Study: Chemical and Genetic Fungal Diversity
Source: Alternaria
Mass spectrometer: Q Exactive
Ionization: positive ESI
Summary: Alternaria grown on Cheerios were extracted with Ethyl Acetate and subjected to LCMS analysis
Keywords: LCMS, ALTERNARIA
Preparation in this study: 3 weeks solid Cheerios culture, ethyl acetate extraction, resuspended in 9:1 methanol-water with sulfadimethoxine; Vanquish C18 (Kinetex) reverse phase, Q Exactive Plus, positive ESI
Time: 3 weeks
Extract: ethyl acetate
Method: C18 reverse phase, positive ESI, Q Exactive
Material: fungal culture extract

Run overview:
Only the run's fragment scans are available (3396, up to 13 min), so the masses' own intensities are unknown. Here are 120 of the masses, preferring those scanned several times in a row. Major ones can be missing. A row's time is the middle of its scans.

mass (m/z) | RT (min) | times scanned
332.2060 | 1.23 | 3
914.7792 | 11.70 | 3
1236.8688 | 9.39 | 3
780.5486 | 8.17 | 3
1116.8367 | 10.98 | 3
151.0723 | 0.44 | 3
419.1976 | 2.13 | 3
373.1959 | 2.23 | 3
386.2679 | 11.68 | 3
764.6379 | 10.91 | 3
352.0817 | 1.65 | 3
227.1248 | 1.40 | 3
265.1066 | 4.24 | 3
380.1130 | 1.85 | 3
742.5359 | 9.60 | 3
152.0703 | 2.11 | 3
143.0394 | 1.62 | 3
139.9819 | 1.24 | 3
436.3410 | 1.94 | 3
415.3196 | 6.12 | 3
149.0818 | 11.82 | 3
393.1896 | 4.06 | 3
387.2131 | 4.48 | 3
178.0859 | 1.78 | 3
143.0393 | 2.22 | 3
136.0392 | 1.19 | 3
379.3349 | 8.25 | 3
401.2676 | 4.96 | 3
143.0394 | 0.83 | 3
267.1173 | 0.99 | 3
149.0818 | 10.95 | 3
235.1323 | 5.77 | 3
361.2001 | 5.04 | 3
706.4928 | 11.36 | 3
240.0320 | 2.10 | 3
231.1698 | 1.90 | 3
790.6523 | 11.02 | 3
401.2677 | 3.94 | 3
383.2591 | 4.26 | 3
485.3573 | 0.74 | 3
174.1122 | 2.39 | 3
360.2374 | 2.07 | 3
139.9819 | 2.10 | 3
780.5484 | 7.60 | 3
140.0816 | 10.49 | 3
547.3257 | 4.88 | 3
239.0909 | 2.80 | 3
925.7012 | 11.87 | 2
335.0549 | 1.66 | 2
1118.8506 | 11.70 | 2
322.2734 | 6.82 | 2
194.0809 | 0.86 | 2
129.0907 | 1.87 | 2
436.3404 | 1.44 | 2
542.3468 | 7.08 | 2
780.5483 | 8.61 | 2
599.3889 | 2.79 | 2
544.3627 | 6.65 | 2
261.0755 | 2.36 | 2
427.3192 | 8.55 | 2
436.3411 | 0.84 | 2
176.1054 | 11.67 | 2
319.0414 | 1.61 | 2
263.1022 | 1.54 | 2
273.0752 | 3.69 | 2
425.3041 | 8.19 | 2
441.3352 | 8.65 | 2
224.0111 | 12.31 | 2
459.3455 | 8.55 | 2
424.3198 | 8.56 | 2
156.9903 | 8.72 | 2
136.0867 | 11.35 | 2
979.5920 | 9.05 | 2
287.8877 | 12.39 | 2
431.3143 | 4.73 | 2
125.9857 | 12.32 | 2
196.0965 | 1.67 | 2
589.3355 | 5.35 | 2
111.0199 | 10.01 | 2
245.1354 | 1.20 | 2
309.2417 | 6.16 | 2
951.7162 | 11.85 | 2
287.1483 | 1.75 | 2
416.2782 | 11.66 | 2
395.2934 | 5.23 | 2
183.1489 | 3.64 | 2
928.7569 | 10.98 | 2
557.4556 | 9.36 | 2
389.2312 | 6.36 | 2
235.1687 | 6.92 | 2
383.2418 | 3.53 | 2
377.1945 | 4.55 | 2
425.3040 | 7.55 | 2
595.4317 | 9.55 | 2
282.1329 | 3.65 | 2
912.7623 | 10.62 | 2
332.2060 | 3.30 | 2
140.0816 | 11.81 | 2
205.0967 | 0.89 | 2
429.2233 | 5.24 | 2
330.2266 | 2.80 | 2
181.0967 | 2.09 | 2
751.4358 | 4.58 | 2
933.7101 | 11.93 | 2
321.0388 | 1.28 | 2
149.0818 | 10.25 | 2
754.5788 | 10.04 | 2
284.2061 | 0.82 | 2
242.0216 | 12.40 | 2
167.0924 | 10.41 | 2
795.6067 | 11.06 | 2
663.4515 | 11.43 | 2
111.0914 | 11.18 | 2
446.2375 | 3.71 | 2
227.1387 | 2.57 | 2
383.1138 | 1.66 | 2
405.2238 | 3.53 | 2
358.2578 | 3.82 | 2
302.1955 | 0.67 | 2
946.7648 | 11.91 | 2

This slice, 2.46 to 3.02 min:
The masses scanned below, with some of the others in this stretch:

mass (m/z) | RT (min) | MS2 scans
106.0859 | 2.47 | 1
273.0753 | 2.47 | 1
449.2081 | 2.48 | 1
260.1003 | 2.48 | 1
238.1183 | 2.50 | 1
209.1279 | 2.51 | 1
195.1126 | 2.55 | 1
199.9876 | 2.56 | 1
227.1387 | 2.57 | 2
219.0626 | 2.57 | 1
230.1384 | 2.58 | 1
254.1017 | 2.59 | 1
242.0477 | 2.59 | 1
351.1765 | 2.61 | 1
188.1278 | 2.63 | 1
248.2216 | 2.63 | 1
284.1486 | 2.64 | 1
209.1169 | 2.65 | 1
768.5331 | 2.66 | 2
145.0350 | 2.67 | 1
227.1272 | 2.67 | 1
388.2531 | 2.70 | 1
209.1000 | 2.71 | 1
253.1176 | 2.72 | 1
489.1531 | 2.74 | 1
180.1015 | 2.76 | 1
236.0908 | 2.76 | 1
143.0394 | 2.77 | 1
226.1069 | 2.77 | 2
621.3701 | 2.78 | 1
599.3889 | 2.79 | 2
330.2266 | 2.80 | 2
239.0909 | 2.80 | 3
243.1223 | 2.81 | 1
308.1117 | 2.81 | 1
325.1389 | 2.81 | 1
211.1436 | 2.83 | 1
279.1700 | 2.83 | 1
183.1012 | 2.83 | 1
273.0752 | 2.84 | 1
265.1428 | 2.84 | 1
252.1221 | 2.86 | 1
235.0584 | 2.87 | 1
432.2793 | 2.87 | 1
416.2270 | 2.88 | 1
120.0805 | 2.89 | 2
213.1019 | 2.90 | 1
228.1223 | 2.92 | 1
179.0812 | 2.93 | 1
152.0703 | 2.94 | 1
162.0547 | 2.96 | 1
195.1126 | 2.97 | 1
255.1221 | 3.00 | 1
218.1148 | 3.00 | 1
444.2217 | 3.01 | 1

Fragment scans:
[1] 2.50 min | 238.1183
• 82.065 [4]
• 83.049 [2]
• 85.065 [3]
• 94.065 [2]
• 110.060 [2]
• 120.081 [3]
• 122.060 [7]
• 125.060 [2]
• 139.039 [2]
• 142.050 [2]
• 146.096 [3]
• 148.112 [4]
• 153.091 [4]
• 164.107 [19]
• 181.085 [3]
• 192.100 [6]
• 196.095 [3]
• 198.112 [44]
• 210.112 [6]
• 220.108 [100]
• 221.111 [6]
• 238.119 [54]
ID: Best ion formula, uncertain: C11H16N3O3+.
Fragment ions:
- 122.060 C7H8NO+
- 153.091 C9H13O2+ (loss of C2H3N3O)
- 164.107 C10H14NO+ (loss of CH2N2O2)
- 198.112 C10H16NO3+ (loss of CN2)
- 220.108 C11H14N3O2+ (loss of H2O)
- 238.119 precursor

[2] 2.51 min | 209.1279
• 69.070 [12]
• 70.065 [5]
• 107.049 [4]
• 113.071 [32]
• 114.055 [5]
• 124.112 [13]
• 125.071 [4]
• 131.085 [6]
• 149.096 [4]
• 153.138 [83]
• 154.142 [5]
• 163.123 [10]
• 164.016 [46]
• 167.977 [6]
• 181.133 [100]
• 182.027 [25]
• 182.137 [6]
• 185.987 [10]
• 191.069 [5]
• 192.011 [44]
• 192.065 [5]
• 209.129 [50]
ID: The ion is C11H17N2O2+.
Fragment ions:
- 69.070 C5H9+
- 70.065 C4H8N+
- 113.071 C5H9N2O+ (loss of C6H8O)
- 114.055 C5H8NO2+ (loss of C6H9N)
- 124.112 C8H14N+ (loss of C3H3NO2)
- 125.071 C6H9N2O+ (loss of C5H8O)
- 131.085 C10H11+ (loss of CH6N2O2)
- 149.096 C10H13O+ (loss of CH4N2O)
- 153.138 C9H17N2+ (loss of C2O2)
- 163.123 C10H15N2+ (loss of CH2O2)
- 181.133 C10H17N2O+ (loss of CO)
- 209.129 precursor

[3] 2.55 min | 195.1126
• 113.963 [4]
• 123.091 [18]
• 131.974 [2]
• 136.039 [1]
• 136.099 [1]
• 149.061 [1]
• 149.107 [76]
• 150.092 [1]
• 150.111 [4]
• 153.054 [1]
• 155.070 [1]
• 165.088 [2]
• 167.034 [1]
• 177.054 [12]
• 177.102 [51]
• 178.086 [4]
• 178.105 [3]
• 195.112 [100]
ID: The ion is C10H15N2O2+.
Ranked candidates for C10H14N2O2 [M+H]+:
- 3-ethyl-4-(1H-imidazol-5-ylmethyl)oxolan-2-one, CCC1C(=O)OCC1Cc1cnc[nH]1, p=11%
- Laccarin, CC(O)=C1C(O)=NC2C1=NCCC2C, p=7%
- 3-(4,5,6,7-tetrahydro-1H-benzimidazol-2-yl)propanoic acid, O=C(O)CCc1nc2c([nH]1)CCCC2, p=4%
- none of these, p=78%
Fragment ions:
- 123.091 C7H11N2+ (loss of C3H4O2)
- 149.107 C9H13N2+ (loss of CH2O2)
- 177.102 C10H13N2O+ (loss of H2O)
- 178.086 C10H12NO2+ (loss of NH3)
- 195.112 precursor

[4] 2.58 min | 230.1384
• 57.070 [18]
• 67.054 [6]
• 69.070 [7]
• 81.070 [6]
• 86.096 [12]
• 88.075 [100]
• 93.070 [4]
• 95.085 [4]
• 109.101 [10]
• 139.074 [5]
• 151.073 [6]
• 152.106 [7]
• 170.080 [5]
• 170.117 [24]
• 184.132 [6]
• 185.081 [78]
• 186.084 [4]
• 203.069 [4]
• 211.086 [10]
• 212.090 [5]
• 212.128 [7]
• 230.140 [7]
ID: The ion is C11H20NO4+.
Fragment ions:
- 57.070 C4H9+
- 67.054 C5H7+
- 69.070 C5H9+
- 81.070 C6H9+
- 109.101 C8H13+
- 152.106 C9H14NO+ (loss of C2H6O3)
- 170.080 C8H12NO3+ (loss of C3H8O)
- 170.117 C9H16NO2+ (loss of C2H4O2)
- 184.132 C10H18NO2+ (loss of CH2O2)
- 185.081 C9H13O4+ (loss of C2H7N)
- 212.128 C11H18NO3+ (loss of H2O)
- 230.140 precursor

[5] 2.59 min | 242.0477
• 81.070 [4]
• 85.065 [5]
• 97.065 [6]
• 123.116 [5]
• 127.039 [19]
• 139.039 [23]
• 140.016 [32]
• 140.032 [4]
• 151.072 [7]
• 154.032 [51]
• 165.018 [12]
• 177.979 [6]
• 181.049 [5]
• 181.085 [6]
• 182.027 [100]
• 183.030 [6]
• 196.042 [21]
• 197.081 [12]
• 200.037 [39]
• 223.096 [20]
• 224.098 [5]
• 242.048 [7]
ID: Likely formula C10H11NO4S ([M+H]+, ion C10H12NO4S+).
Ranked candidates for C10H11NO4S [M+H]+:
- 2-(5-acetamido-2-hydroxyphenyl)sulfanylacetic acid, CC(=O)Nc1ccc(O)c(SCC(=O)O)c1, p=15%
- CC(=O)Nc1cc(SCC(=O)O)ccc1O (in silico), p=9%
- none of these, p=76%
Fragment ions:
- 81.070 C6H9+
- 85.065 C5H9O+
- 97.065 C6H9O+
- 127.039 C6H7O3+
- 139.039 C7H7O3+
- 140.016 C6H6NOS+
- 154.032 C7H8NOS+ (loss of C3H4O3)
- 165.018 C8H5O4+ (loss of C2H7NS)
- 181.049 C9H9O4+ (loss of CH3NS)
- 182.027 C8H8NO2S+ (loss of C2H4O2)
- 196.042 C9H10NO2S+ (loss of CH2O2)
- 200.037 C8H10NO3S+ (loss of C2H2O)
- 242.048 precursor

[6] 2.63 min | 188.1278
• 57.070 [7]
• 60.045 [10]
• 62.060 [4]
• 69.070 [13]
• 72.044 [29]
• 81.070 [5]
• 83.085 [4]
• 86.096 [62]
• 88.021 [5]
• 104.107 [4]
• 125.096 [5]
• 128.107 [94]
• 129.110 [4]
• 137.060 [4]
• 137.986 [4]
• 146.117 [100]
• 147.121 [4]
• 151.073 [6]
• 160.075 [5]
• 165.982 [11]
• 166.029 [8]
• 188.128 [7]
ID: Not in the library, but it fragments like N-(5-acetamidopentyl)acetamide (CC(=O)NCCCCCNC(C)=O) offset by +0.9840 = +O -HN. 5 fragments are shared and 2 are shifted. That gives C9H17NO3 ([M+H]+). The link is tentative.
Fragment ions:
- 60.045 C2H6NO+
- 69.070 C5H9+
- 72.044 C3H6NO+
- 86.096 C5H12N+
- 104.107 C5H14NO+ (loss of C4H4O2)
- 128.107 C7H14NO+ (loss of C2H4O2)
- 146.117 C7H16NO2+ (loss of C2H2O)
- 188.128 precursor

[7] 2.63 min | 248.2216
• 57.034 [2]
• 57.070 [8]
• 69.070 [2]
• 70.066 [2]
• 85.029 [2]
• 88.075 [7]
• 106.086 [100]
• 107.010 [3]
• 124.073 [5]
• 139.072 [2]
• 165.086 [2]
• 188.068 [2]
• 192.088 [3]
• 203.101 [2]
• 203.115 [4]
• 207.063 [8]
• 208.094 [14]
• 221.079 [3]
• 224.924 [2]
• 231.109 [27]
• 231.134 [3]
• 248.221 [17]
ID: The ion is C13H30NO3+. Another ion of the same compound would help confirm this.
Fragment ions:
- 57.070 C4H9+
- 88.075 C4H10NO+
- 106.086 C4H12NO2+
- 248.221 precursor

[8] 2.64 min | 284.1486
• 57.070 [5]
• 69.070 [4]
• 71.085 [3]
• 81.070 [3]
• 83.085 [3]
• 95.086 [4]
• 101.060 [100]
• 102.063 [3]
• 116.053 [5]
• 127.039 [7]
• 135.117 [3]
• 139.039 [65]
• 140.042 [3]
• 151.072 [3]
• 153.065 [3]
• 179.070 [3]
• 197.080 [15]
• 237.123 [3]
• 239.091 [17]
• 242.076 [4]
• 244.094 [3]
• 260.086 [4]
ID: Likely formula C14H18O5 ([M+NH4]+, ion C14H22NO5+).
Fragment ions:
- 57.070 C4H9+
- 69.070 C5H9+
- 95.086 C7H11+
- 101.060 C5H9O2+
- 127.039 C6H7O3+
- 139.039 C7H7O3+
- 197.080 C10H13O4+ (loss of C4H9NO)
- 239.091 C12H15O5+ (loss of C2H7N)

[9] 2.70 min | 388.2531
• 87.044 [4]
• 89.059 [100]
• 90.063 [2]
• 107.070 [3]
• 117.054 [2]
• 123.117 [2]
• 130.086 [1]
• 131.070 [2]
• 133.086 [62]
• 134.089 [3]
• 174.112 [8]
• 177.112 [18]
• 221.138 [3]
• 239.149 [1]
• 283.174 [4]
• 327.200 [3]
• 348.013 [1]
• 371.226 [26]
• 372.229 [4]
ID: C16H34O9, seen as [M+NH4]+; assigned to Octaethylene glycol, OCCOCCOCCOCCOCCOCCOCCOCCO. Class: Organooxygen compounds.
Ranked candidates for C16H34O9 [M+NH4]+:
- Octaethylene glycol, OCCOCCOCCOCCOCCOCCOCCOCCO, p=90%
- none of these, p=10%
Fragment ions:
- 87.044 C4H7O2+
- 89.059 C4H9O2+ (*CCOCCO)
- 174.112 C8H16NO3+
- 177.112 C8H17O4+ (*CCOCCOCCOCCO)
- 371.226 C16H35O9+ (loss of NH3)

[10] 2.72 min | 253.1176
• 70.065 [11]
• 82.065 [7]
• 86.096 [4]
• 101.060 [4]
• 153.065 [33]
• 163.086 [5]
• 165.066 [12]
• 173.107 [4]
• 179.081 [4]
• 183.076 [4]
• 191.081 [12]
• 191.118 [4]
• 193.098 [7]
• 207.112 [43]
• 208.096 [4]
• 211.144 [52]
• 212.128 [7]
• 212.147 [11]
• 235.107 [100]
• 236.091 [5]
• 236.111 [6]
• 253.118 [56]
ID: The ion is C12H17N2O4+.
Fragment ions:
- 70.065 C4H8N+
- 82.065 C5H8N+
- 86.096 C5H12N+
- 101.060 C5H9O2+
- 153.065 C7H9N2O2+
- 163.086 C9H11N2O+ (loss of C3H6O3)
- 165.066 C8H9N2O2+ (loss of C4H8O2)
- 191.081 C10H11N2O2+ (loss of C2H6O2)
- 193.098 C10H13N2O2+ (loss of C2H4O2)
- 207.112 C11H15N2O2+ (loss of CH2O2)
- 235.107 C12H15N2O3+ (loss of H2O)
- 236.091 C12H14NO4+ (loss of NH3)
- 253.118 precursor

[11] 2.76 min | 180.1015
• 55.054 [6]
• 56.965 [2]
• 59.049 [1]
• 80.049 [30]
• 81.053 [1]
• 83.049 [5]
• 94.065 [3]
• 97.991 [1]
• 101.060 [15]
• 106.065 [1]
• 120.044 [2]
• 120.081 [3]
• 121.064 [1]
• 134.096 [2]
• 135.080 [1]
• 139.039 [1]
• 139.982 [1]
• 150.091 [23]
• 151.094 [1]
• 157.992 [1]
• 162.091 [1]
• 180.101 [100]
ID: The ion is C10H14NO2+.
Fragment ions:
- 55.054 C4H7+
- 80.049 C5H6N+
- 83.049 C5H7O+ (loss of C5H7NO)
- 94.065 C6H8N+ (loss of C4H6O2)
- 101.060 C5H9O2+ (loss of C5H5N)
- 106.065 C7H8N+ (loss of C3H6O2)
- 120.044 C7H6NO+ (loss of C3H8O)
- 120.081 C8H10N+ (loss of C2H4O2)
- 134.096 C9H12N+ (loss of CH2O2)
- 150.091 C9H12NO+ (loss of CH2O)
- 162.091 C10H12NO+ (loss of H2O)
- 180.101 precursor

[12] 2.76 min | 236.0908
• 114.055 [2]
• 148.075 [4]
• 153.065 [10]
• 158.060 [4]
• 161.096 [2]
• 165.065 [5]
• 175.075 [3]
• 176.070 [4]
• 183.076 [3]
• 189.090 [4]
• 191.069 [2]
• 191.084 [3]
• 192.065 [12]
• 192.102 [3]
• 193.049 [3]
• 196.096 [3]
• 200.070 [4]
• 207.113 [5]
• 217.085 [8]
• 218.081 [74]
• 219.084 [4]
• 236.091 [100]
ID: The ion is C12H14NO4+.
Fragment ions:
- 148.075 C9H10NO+ (loss of C3H4O3)
- 158.060 C10H8NO+ (loss of C2H6O3)
- 176.070 C10H10NO2+ (loss of C2H4O2)
- 192.065 C10H10NO3+ (loss of C2H4O)
- 193.049 C10H9O4+ (loss of C2H5N)
- 200.070 C12H10NO2+ (loss of 2 H2O)
- 218.081 C12H12NO3+ (loss of H2O)
- 236.091 precursor

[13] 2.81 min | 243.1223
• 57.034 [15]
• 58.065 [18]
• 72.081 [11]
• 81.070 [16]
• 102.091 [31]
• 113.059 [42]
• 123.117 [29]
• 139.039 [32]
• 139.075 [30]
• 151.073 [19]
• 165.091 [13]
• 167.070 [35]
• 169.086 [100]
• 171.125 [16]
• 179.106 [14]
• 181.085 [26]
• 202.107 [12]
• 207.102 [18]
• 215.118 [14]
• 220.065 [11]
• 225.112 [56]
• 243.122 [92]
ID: Likely formula C12H18O5 ([M+H]+, ion C12H19O5+). Class: Pyrans.
Fragment ions:
- 57.034 C3H5O+
- 81.070 C6H9+
- 113.059 C6H9O2+
- 123.117 C9H15+
- 139.039 C7H7O3+
- 139.075 C8H11O2+
- 165.091 C10H13O2+ (loss of C2H6O3)
- 167.070 C9H11O3+ (loss of C3H8O2)
- 169.086 C9H13O3+ (loss of C3H6O2)
- 179.106 C11H15O2+ (loss of CH2O2 + H2O)
- 181.085 C10H13O3+ (loss of C2H6O2)
- 207.102 C12H15O3+ (loss of 2 H2O)
- 225.112 C12H17O4+ (loss of H2O)
- 243.122 precursor

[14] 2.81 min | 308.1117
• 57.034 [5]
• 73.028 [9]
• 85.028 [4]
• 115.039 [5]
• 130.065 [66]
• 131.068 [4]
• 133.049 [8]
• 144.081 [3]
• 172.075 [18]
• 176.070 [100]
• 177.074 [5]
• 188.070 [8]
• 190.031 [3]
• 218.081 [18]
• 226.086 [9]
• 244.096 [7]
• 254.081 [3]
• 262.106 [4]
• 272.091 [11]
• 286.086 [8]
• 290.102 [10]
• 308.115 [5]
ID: Likely formula C15H17NO6 ([M+H]+, ion C15H18NO6+). Class: Nucleoside and nucleotide analogues.
Fragment ions:
- 57.034 C3H5O+
- 73.028 C3H5O2+
- 85.028 C4H5O2+
- 115.039 C5H7O3+
- 130.065 C9H8N+
- 133.049 C5H9O4+
- 172.075 C11H10NO+
- 176.070 C10H10NO2+
- 188.070 C11H10NO2+
- 218.081 C12H12NO3+ (loss of C3H6O3)
- 226.086 C14H12NO2+
- 244.096 C14H14NO3+ (loss of CH2O2 + H2O)
- 272.091 C15H14NO4+ (loss of 2 H2O)
- 290.102 C15H16NO5+ (loss of H2O)
- 308.115 precursor

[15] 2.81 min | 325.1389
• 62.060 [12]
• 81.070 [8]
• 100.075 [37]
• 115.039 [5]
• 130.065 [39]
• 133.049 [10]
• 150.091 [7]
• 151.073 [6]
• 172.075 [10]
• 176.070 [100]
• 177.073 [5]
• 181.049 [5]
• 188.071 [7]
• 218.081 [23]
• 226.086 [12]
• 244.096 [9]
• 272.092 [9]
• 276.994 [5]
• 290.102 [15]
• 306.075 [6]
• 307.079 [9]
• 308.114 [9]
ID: Elutes with scan 14, and together they fit one molecule, C15H17NO6, as [M+H]+ there and [M+NH4]+ here. So this ion is probably C15H21N2O6+.
Ranked candidates for C15H17NO6 [M+NH4]+:
- O=C(O)Cc1cn(C2OC(CO)C(O)C2O)c2ccccc12 (in silico), p=11%
- O=C(O)Cc1cn(C2OCC(O)C(O)C2O)c2ccccc12 (in silico), p=4%
- none of these, p=85%
Fragment ions:
- 62.060 C2H8NO+
- 81.070 C6H9+
- 100.075 C5H10NO+
- 115.039 C5H7O3+
- 130.065 C9H8N+
- 133.049 C5H9O4+
- 150.091 C9H12NO+
- 172.075 C11H10NO+
- 176.070 C10H10NO2+
- 181.049 C9H9O4+
- 188.071 C11H10NO2+
- 218.081 C12H12NO3+
- 226.086 C14H12NO2+
- 244.096 C14H14NO3+
- 272.092 C15H14NO4+ (loss of 2 H2O + NH3)
- 290.102 C15H16NO5+ (loss of H2O + NH3)

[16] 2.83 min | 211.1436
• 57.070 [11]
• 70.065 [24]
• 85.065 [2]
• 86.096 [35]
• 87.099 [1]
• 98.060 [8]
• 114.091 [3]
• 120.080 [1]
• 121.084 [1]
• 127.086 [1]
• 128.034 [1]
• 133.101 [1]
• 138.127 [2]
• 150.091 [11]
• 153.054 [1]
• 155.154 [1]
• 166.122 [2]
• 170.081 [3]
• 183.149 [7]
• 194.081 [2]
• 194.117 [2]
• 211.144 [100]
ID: The ion is C11H19N2O2+.
Fragment ions:
- 57.070 C4H9+
- 70.065 C4H8N+
- 85.065 C5H9O+
- 86.096 C5H12N+
- 98.060 C5H8NO+
- 114.091 C6H12NO+ (loss of C5H7NO)
- 138.127 C9H16N+ (loss of C2H3NO2)
- 150.091 C9H12NO+ (loss of C2H7NO)
- 166.122 C10H16NO+ (loss of CH3NO)
- 183.149 C10H19N2O+ (loss of CO)
- 194.117 C11H16NO2+ (loss of NH3)
- 211.144 precursor

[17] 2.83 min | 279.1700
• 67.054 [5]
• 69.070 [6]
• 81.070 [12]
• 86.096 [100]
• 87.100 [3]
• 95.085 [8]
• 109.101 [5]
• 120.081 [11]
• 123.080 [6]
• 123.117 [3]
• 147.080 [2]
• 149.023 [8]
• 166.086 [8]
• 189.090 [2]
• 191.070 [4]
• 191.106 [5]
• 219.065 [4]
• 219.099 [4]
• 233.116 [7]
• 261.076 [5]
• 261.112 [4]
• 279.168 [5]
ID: Likely formula C15H22N2O3 ([M+H]+, ion C15H23N2O3+). Class: Carboxylic acids and derivatives.
Ranked candidates for C15H22N2O3 [M+H]+:
- H-Leu-Phe-OH, CC(C)CC(N)C(=O)NC(Cc1ccccc1)C(=O)O, p=22%
- H-Ile-Phe, CCC(C)C(N)C(=O)NC(Cc1ccccc1)C(=O)O, p=10%
- none of these, p=68%
Fragment ions:
- 67.054 C5H7+
- 69.070 C5H9+
- 81.070 C6H9+
- 86.096 C5H12N+
- 95.085 C7H11+
- 109.101 C8H13+
- 120.081 C8H10N+
- 123.080 C8H11O+
- 149.023 C8H5O3+
- 166.086 C9H12NO2+
- 191.106 C12H15O2+ (loss of C3H8N2O)
- 233.116 C14H17O3+ (loss of CH6N2)
- 279.168 precursor

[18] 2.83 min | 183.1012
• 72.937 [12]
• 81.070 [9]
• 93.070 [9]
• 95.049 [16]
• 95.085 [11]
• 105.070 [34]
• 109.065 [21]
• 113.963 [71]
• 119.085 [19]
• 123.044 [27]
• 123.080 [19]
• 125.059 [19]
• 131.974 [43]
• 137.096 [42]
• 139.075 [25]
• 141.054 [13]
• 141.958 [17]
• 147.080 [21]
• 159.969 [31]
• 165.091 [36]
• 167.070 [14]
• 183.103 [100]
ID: Precursor loses H2O to 165.091, 2 H2O to 147.080, CH2O2 to 137.096, CH2O2 + H2O to 119.085. Small ions: 141.054 C7H9O3+, 137.096 C9H13O+, 125.059 C7H9O2+, 123.080 C8H11O+, 123.044 C7H7O2+, 119.085 C9H11+, 109.065 C7H9O+, 105.070 C8H9+, 95.085 C7H11+, 95.049 C6H7O+, 93.070 C7H9+, 81.070 C6H9+.

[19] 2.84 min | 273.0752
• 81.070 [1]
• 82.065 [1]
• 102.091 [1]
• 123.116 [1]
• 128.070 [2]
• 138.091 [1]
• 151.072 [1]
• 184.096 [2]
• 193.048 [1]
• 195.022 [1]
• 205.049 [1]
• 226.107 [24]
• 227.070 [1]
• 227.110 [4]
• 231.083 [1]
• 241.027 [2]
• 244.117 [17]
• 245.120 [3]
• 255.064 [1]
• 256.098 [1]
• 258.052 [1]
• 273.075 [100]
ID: Best ion formula, uncertain: C15H13O5+. This scan alone may not settle the call.

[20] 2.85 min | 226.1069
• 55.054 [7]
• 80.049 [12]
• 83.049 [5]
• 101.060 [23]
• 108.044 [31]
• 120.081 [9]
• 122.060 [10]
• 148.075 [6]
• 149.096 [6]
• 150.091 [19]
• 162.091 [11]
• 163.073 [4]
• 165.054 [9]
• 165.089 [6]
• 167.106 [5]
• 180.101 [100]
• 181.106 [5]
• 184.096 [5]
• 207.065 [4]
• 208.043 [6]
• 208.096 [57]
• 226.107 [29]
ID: The ion is C11H16NO4+.
Fragment ions:
- 55.054 C4H7+
- 80.049 C5H6N+
- 83.049 C5H7O+
- 101.060 C5H9O2+
- 108.044 C6H6NO+
- 120.081 C8H10N+
- 122.060 C7H8NO+
- 148.075 C9H10NO+ (loss of C2H6O3)
- 149.096 C10H13O+ (loss of CH3NO3)
- 150.091 C9H12NO+ (loss of C2H4O3)
- 162.091 C10H12NO+ (loss of CH2O2 + H2O)
- 165.054 C9H9O3+ (loss of C2H7NO)
- 167.106 C10H15O2+ (loss of CHNO2)
- 180.101 C10H14NO2+ (loss of CH2O2)
- 184.096 C9H14NO3+ (loss of C2H2O)
- 208.096 C11H14NO3+ (loss of H2O)
- 226.107 precursor

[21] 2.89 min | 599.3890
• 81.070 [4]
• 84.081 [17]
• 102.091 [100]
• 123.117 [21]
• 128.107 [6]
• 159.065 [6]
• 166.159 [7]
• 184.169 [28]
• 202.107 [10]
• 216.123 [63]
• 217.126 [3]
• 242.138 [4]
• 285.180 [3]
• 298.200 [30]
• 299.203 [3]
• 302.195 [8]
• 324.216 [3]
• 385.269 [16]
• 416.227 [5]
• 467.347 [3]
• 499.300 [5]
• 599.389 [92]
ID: Formula candidates: C31H55N2O9+, score 0.60. If C31H55N2O9+: assigned ions: 499.300 C25H43N2O8+, 416.227 C20H34NO8+, 385.269 C20H37N2O5+, 302.195 C15H28NO5+, 298.200 C16H28NO4+, 216.123 C10H18NO4+, 202.107 C9H16NO4+, 184.169 C11H22NO+, 166.159 C11H20N+, 159.065 C7H11O4+, 128.107 C7H14NO+, 123.117 C9H15+, 102.091 C5H12NO+, 84.081 C5H10N+, 81.070 C6H9+.

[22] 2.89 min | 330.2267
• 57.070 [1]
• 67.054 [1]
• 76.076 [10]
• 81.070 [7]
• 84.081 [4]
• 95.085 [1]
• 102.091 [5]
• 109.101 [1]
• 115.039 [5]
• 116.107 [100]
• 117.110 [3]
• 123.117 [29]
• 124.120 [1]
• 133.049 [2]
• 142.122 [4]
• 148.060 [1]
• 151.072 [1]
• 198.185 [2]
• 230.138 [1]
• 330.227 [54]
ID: Likely formula C17H31NO5 ([M+H]+, ion C17H32NO5+). Class: Fatty Acyls.
Ranked candidates for C17H31NO5 [M+H]+:
- COCCN1C(C)(C)CC(OC(=O)CCCC(=O)O)CC1(C)C (in silico), p=9%
- COCCN1C(C)(C)CC(OC(=O)CCC(=O)OC)CC1(C)C (in silico), p=6%
- none of these, p=85%
Fragment ions:
- 76.076 C3H10NO+
- 81.070 C6H9+
- 84.081 C5H10N+
- 102.091 C5H12NO+
- 115.039 C5H7O3+
- 116.107 C6H14NO+
- 123.117 C9H15+
- 142.122 C8H16NO+
- 330.227 precursor

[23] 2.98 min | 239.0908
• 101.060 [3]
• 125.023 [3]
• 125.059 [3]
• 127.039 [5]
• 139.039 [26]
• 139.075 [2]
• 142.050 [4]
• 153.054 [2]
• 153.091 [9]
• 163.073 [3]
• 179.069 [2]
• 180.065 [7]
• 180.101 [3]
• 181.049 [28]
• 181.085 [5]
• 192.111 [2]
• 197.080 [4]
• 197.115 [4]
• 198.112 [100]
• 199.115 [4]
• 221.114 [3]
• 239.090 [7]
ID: Likely formula C12H14O5 ([M+H]+, ion C12H15O5+). Much of the strong signal is not assigned to this ion.

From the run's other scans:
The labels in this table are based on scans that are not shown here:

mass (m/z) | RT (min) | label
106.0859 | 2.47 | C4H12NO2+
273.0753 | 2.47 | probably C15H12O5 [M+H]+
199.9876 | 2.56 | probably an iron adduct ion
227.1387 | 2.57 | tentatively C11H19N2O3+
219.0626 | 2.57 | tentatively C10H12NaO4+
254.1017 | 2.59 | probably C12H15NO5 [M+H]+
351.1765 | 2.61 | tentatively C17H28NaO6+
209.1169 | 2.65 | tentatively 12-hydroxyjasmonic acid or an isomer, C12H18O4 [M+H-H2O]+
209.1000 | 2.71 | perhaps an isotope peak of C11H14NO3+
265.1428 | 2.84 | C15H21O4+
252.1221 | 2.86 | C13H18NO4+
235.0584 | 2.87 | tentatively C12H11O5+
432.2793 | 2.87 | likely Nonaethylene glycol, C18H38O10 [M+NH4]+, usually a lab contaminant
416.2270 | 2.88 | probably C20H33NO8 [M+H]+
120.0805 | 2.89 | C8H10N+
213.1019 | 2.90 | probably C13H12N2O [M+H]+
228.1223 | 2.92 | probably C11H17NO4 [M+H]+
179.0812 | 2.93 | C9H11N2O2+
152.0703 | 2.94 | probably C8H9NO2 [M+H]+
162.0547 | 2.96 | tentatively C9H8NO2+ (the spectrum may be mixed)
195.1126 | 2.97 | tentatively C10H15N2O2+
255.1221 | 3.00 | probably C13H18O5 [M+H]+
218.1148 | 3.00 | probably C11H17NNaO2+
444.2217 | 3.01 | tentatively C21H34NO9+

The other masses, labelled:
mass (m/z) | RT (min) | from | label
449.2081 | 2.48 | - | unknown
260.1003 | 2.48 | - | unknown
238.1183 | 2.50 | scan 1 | tentatively C11H16N3O3+
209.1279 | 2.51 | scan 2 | C11H17N2O2+
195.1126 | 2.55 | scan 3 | C10H15N2O2+
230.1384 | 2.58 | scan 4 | C11H20NO4+
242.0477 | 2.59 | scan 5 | probably C10H11NO4S [M+H]+
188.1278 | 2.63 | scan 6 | probably C9H17NO3 [M+H]+
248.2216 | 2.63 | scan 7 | probably C13H30NO3+
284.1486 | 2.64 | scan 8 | probably C14H18O5 [M+NH4]+
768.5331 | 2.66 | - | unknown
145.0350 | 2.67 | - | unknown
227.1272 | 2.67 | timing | probably [M+H]+ of the molecule that gives 209.1169 (tentatively 12-hydroxyjasmonic acid or an isomer)
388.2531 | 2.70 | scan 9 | Octaethylene glycol, C16H34O9 [M+NH4]+, usually a lab contaminant
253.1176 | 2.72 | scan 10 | C12H17N2O4+
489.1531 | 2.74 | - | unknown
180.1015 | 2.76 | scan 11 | C10H14NO2+
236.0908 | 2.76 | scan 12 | C12H14NO4+
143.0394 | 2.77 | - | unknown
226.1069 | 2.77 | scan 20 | C11H16NO4+
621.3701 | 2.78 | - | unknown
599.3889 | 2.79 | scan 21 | unknown
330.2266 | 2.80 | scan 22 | probably C17H31NO5 [M+H]+
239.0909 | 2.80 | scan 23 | probably C12H14O5 [M+H]+ (the spectrum may be mixed)
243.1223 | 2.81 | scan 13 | probably C12H18O5 [M+H]+
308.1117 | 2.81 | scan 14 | probably C15H17NO6 [M+H]+
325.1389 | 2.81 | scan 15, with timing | probably [M+NH4]+ of the molecule that gives 308.1117 (C15H17NO6)
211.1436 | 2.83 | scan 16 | C11H19N2O2+
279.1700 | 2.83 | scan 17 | probably C15H22N2O3 [M+H]+
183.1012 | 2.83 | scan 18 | unknown
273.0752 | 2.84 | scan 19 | tentatively C15H13O5+

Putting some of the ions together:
- At 2.65 min, 2 masses probably come from one molecule, tentatively 12-hydroxyjasmonic acid or an isomer (C12H18O4): 209.1169 [M+H-H2O]+ and 227.1272 [M+H]+.
- At 2.81 min, 2 masses probably come from one molecule, C15H17NO6: 308.1117 [M+H]+ and 325.1389 [M+NH4]+.